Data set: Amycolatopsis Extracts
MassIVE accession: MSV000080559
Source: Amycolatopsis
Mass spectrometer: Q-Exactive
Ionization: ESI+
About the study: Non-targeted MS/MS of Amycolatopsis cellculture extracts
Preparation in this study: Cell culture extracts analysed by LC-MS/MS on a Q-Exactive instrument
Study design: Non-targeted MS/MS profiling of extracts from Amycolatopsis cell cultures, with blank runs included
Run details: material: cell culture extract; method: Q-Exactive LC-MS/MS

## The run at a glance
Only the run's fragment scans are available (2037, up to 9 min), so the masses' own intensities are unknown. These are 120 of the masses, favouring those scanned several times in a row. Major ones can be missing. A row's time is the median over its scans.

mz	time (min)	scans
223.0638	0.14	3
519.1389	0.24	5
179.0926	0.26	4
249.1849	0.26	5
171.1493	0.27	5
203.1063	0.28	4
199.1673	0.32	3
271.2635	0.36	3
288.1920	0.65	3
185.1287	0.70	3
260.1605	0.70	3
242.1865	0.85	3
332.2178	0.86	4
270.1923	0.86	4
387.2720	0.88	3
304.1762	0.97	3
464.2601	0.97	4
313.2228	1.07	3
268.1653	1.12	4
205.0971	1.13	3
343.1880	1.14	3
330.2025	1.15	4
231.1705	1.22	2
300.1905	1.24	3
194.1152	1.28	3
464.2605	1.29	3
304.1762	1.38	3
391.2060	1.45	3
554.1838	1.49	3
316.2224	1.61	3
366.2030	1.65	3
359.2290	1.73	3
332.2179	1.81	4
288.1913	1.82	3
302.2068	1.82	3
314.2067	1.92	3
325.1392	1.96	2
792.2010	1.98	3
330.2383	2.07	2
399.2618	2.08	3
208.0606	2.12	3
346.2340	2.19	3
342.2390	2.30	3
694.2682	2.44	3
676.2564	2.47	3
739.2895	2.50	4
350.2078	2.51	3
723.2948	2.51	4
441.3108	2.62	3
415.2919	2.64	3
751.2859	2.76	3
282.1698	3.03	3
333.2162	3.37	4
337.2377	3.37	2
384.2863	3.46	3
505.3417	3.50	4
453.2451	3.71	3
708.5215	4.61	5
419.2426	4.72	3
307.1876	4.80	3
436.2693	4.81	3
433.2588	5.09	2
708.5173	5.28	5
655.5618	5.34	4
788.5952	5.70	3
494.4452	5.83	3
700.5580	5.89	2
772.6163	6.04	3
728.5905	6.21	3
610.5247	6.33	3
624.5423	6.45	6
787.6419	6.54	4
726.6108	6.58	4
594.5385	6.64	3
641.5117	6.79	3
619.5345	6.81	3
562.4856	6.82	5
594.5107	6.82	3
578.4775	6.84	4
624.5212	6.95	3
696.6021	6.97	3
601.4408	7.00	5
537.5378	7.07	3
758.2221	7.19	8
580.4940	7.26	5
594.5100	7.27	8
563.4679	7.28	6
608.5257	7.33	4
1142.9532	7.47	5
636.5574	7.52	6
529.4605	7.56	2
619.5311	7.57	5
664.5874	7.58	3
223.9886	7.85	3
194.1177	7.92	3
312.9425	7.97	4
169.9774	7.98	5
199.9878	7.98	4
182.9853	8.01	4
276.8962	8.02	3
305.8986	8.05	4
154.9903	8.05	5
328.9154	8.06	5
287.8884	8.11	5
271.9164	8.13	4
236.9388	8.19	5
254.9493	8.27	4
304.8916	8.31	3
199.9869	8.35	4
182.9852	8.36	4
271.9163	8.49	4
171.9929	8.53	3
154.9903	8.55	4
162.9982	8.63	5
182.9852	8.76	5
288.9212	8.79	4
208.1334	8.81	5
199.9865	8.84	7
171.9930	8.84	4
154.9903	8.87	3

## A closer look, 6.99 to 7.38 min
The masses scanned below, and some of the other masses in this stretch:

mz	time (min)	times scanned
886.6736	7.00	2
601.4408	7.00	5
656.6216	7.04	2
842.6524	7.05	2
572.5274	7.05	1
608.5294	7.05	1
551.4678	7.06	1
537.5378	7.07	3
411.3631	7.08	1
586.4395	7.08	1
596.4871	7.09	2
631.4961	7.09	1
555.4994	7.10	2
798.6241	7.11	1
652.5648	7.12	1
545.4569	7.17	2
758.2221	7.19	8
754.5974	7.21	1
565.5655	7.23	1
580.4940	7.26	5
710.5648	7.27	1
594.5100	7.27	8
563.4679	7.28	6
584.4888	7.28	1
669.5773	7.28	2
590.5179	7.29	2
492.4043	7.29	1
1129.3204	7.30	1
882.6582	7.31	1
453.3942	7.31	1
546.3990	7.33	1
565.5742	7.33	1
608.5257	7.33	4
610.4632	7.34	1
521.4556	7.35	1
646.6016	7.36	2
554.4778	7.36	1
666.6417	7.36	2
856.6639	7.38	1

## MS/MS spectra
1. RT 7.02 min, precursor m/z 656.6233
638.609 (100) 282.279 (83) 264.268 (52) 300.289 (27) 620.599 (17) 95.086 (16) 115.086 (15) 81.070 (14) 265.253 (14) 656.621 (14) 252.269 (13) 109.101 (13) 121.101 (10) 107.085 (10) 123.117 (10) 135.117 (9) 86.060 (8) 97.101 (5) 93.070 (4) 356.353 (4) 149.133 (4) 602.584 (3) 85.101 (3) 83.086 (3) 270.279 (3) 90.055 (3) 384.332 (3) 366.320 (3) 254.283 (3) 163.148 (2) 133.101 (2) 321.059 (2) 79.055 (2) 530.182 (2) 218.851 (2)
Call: Peaks explained: 638.609 C40H80NO4+, 620.599 C40H78NO3+, 300.289 C18H38NO2+, 282.279 C18H36NO+, 264.268 C18H34N+, 95.086 C7H11+. Ion C40H82NO5+, likely [M+H]+ of C40H81NO5; structure open.

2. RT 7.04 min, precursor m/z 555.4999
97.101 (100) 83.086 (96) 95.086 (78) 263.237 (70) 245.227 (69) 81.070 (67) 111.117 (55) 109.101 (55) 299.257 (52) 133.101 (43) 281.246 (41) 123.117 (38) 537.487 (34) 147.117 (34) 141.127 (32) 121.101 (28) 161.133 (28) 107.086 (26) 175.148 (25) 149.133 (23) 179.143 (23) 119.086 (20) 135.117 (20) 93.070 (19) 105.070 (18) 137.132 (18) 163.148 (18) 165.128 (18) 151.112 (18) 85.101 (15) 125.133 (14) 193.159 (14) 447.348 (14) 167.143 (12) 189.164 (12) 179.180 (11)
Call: Fragments: 263.237 C18H31O+, 245.227 C18H29+, 97.101 C7H13+, 95.086 C7H11+, 83.086 C6H11+, 81.070 C6H9+. Ion C34H67O5+, likely [M+H]+ of C34H66O5; structure open.

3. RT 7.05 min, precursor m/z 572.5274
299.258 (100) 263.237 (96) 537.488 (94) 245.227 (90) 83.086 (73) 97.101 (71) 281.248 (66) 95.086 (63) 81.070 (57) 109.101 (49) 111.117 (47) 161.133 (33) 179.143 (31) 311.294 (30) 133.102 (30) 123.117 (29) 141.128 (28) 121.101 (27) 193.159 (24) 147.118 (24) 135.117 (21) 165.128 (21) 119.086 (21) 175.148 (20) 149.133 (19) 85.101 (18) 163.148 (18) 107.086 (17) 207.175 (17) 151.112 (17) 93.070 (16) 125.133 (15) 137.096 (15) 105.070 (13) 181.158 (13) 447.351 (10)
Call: Appears at about the same time as scan 2, and the two masses fit one molecule, C34H66O5, as [M+H]+ there and [M+NH4]+ here. So this ion is probably C34H70NO5+.

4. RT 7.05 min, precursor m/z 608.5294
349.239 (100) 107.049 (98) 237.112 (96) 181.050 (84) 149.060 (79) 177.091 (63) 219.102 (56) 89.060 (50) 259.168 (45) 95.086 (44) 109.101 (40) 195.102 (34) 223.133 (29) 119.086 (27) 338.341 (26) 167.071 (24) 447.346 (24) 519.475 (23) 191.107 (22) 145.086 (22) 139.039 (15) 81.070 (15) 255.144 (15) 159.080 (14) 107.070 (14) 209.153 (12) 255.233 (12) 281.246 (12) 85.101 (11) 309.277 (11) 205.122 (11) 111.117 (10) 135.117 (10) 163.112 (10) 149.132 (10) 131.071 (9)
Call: By mass alone: 119.086 C9H11+, 109.101 C8H13+, 107.049 C7H7O+, 95.086 C7H11+, 89.060 C4H9O2+. Possible markers: 89.060 (polyethylene glycol unit).

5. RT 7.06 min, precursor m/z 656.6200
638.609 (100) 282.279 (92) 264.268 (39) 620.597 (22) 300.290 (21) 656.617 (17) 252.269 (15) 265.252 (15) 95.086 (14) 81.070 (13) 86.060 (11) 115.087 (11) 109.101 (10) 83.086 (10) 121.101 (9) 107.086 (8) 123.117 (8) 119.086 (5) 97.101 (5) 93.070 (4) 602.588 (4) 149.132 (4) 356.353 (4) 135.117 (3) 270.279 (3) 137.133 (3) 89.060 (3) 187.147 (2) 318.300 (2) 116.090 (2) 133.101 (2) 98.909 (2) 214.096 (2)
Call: Precursor loses H2O to 638.609, 2 H2O to 620.597. Fragment formulas: 638.609 C40H80NO4+, 282.279 C18H36NO+. Tentatively the lipid Cer 40:0;O4 (C40H81NO5, [M+H]+).

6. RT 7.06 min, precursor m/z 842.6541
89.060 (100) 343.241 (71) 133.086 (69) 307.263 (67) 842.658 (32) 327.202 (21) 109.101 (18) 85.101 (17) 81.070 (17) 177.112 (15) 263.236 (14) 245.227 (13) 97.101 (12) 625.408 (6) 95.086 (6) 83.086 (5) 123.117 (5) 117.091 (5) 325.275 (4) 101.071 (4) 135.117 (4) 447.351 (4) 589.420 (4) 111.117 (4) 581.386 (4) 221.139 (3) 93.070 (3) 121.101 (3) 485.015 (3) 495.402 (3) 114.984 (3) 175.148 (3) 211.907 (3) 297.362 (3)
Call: By mass alone: 133.086 C6H13O3+, 109.101 C8H13+, 89.060 C4H9O2+, 85.101 C6H13+, 81.070 C6H9+. Possible markers: 133.086 (polyethylene glycol unit), 89.060 (polyethylene glycol unit).

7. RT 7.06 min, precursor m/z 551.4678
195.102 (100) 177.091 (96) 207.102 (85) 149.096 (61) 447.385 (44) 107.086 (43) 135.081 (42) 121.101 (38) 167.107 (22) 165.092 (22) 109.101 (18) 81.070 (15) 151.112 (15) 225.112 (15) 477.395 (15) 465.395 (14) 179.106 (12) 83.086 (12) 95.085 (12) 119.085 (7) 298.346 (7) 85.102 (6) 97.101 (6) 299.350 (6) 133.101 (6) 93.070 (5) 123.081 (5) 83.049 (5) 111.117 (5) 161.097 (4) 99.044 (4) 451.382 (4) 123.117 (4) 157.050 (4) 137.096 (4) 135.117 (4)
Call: Ion formula probably C34H63O5+. Another ion of the same compound would help confirm this.

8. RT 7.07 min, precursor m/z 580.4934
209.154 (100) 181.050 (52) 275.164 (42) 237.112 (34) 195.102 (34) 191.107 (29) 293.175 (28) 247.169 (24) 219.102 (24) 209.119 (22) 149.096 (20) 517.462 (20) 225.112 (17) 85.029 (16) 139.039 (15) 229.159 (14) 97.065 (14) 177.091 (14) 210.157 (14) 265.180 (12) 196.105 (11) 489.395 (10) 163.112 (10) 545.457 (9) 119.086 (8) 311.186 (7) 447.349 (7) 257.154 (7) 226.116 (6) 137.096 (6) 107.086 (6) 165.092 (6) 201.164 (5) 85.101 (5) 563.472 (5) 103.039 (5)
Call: Fragments: 275.164 C17H23O3+, 237.112 C13H17O4+, 209.154 C13H21O2+, 195.102 C11H15O3+, 191.107 C12H15O2+, 181.050 C9H9O4+. Ion C35H66NO5+, likely [M+NH4]+ of C35H62O5; structure open.

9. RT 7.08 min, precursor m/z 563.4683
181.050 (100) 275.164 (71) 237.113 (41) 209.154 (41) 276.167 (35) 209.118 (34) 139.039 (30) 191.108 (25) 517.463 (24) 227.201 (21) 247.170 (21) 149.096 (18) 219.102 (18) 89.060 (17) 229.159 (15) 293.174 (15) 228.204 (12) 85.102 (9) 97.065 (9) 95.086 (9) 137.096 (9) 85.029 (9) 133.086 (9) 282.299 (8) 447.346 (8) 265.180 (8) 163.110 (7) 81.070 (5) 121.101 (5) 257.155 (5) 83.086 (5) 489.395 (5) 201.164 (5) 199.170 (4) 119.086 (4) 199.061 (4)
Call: Comes out with scan 8, and together they fit one molecule, C35H62O5, as [M+NH4]+ there and [M+H]+ here. The ion is then C35H63O5+.

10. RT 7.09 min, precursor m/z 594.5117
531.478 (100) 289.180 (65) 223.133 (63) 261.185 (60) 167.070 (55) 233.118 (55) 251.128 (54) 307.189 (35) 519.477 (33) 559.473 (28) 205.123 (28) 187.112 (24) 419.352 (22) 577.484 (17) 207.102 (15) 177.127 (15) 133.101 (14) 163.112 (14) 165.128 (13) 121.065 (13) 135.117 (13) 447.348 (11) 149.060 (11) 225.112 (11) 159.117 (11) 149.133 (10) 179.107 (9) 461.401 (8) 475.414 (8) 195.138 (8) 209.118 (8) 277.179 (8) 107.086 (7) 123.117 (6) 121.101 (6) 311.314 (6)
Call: Precursor loses NH3 to 577.484, H2O + NH3 to 559.473. Ion formula probably C36H68NO5+. This scan alone may not settle the call.

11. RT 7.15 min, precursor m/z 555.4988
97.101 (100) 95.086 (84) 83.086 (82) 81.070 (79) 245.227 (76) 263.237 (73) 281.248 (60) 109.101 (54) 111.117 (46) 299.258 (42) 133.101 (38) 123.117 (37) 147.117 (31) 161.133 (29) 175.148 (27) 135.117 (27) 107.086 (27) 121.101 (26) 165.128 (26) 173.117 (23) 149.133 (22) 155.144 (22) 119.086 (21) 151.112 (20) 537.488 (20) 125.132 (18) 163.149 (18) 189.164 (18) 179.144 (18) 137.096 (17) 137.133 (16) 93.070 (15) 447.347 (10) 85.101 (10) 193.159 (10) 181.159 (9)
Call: Fragments: 97.101 C7H13+, 95.086 C7H11+, 83.086 C6H11+, 81.070 C6H9+. Ion C34H67O5+, likely [M+H]+ of C34H66O5; structure open.

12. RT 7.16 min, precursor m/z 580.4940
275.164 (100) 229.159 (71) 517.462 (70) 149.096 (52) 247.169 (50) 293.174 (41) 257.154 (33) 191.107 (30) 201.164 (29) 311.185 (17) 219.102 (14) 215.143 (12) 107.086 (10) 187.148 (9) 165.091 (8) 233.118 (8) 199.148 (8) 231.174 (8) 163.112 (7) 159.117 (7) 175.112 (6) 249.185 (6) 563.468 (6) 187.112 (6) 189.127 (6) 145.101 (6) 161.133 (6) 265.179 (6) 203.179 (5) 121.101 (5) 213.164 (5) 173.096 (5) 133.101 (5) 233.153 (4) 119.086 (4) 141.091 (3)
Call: Fragments: 517.462 C34H61O3+, 275.164 C17H23O3+, 229.159 C16H21O+. Ion C35H66NO5+, likely [M+NH4]+ of C35H62O5; structure open.

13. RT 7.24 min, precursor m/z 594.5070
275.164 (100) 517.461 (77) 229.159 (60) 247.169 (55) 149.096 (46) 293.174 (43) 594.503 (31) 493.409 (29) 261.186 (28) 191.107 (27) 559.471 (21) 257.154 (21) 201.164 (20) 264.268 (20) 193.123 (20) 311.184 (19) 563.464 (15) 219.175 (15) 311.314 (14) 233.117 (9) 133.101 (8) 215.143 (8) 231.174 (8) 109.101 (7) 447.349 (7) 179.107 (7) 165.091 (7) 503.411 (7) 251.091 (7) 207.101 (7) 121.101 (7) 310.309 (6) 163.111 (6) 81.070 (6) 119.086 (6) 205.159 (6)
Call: Peaks explained: 517.461 C34H61O3+, 275.164 C17H23O3+. Ion formula C36H68NO5+; adduct and structure open.

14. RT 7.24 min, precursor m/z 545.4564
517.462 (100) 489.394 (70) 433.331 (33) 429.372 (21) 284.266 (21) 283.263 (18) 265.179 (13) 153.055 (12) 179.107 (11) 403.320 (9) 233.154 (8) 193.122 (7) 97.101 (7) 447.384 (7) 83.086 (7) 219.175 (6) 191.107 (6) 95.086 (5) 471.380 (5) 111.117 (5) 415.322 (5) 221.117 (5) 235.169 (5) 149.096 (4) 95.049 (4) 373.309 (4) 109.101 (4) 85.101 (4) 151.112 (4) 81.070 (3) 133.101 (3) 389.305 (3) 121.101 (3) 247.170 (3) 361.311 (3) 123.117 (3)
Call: Assigned ions: 517.462 C34H61O3+, 489.394 C31H53O4+, 433.331 C27H45O4+, 429.372 C29H49O2+, 283.263 C18H35O2+, 265.179 C16H25O3+. Ion formula C35H61O4+; adduct and structure open.

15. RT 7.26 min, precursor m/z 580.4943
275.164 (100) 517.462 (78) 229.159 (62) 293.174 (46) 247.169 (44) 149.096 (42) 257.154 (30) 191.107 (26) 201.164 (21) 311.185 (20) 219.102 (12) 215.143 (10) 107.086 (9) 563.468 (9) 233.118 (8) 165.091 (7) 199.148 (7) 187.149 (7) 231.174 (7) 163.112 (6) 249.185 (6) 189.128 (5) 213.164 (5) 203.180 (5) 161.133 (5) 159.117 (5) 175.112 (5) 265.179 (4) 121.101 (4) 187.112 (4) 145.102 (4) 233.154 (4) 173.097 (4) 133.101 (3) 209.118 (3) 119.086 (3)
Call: Ion C35H66NO5+, likely [M+NH4]+ of C35H62O5; structure open.

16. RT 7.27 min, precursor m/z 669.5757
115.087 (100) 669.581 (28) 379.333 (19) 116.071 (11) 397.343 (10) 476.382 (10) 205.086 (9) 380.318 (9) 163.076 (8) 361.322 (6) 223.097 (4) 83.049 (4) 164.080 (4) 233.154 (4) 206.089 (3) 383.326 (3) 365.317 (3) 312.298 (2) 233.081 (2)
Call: Peaks explained: 397.343 C23H45N2O3+, 379.333 C23H43N2O2+, 116.071 C5H10NO2+, 115.087 C5H11N2O+. Ion C39H77N2O6+, likely [M+H]+ of C39H76N2O6; structure open.
Candidates for C39H76N2O6 [M+H]+, with the chance of each:
CCCCCCCCCCCCCCCC(CC(=O)NC(CCCN)C(=O)O)OC(=O)CC(O)CCCCCCCCCCCCC (in silico): 0.06
CC(C)CCCCCCCCCCCC(O)CC(=O)OC(CCCCCCCCCCCC(C)C)CC(=O)NC(CCCN)C(=O)O (in silico): 0.04
something else: 0.90

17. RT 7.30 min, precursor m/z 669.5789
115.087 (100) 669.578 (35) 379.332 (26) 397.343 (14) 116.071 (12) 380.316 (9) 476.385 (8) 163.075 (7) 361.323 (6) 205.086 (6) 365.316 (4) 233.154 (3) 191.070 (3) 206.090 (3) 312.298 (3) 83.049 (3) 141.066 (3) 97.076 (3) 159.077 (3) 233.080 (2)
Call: Peaks explained: 397.343 C23H45N2O3+, 379.332 C23H43N2O2+, 116.071 C5H10NO2+, 115.087 C5H11N2O+. Ion C39H77N2O6+, likely [M+H]+ of C39H76N2O6; structure open. Class: Carboxylic acids and derivatives.
Candidates for C39H76N2O6 [M+H]+, with the chance of each:
CCCCCCCCCCCCCCCC(CC(=O)NC(CCCN)C(=O)O)OC(=O)CC(O)CCCCCCCCCCCCC (in silico): 0.06
CC(C)CCCCCCCCCCCC(O)CC(=O)OC(CCCCCCCCCCCC(C)C)CC(=O)NC(CCCN)C(=O)O (in silico): 0.04
something else: 0.90

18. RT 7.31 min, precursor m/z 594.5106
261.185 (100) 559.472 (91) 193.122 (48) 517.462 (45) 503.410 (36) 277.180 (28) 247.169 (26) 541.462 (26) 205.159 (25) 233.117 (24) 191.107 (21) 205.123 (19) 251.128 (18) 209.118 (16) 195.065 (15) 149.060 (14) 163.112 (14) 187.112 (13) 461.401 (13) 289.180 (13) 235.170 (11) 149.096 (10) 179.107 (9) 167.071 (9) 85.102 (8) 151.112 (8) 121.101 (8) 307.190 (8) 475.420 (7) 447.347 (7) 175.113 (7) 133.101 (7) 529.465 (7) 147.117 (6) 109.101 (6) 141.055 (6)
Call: Assigned ions: 559.472 C36H63O4+, 261.185 C17H25O2+, 193.122 C12H17O2+. Ion C36H68NO5+, likely [M+NH4]+ of C36H64O5; structure open.

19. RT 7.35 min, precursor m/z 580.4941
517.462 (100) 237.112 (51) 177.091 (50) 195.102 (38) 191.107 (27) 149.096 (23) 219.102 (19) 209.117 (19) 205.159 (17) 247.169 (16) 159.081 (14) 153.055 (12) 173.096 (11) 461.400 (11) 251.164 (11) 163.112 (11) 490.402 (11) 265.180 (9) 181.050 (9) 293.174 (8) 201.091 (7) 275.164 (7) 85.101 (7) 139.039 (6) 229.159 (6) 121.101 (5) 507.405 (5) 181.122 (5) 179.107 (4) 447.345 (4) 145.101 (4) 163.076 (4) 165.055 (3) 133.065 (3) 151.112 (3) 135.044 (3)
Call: Assigned ions: 517.462 C34H61O3+, 237.112 C13H17O4+, 195.102 C11H15O3+, 191.107 C12H15O2+, 177.091 C11H13O2+, 149.096 C10H13O+. Ion C35H66NO5+, likely [M+NH4]+ of C35H62O5; structure open.

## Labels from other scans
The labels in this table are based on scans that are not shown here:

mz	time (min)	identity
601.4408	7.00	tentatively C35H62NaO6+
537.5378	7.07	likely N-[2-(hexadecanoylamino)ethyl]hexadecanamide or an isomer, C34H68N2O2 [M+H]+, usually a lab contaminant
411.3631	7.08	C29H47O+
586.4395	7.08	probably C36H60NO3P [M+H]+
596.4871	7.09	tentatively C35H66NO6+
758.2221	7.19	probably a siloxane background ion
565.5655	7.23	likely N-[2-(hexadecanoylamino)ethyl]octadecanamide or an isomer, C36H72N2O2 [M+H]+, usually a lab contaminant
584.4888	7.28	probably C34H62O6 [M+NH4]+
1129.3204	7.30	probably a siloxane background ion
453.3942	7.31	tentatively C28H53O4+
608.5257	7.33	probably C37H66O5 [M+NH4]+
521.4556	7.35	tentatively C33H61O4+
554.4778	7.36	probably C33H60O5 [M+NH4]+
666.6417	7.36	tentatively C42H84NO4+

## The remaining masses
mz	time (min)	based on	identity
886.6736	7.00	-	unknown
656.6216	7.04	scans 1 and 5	tentatively Cer 40:0;O4, C40H81NO5 [M+H]+
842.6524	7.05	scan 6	unknown
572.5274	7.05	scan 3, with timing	probably [M+NH4]+ of the molecule that gives 555.4994 (C34H66O5)
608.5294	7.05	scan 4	unknown
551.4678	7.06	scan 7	tentatively C34H63O5+
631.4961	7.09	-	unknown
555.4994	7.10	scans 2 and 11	probably C34H66O5 [M+H]+
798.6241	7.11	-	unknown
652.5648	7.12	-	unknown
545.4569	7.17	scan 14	C35H61O4+
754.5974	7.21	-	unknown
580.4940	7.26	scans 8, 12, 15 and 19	probably C35H62O5 [M+NH4]+
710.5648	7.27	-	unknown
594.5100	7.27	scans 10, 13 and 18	probably C36H64O5 [M+NH4]+
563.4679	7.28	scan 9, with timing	probably [M+H]+ of the molecule that gives 580.4940 (C35H62O5)
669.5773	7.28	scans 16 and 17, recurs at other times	probably C39H76N2O6 [M+H]+ (perhaps background, or a peak's tail)
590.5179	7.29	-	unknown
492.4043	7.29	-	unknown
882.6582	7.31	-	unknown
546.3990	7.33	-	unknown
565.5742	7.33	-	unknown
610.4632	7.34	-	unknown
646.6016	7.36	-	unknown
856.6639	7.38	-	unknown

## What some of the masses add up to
- At 7.10 min, 2 masses probably come from one molecule, C34H66O5: 555.4994 [M+H]+ and 572.5274 [M+NH4]+.
- At 7.26 min, 2 masses probably come from one molecule, C35H62O5: 580.4940 [M+NH4]+ and 563.4679 [M+H]+.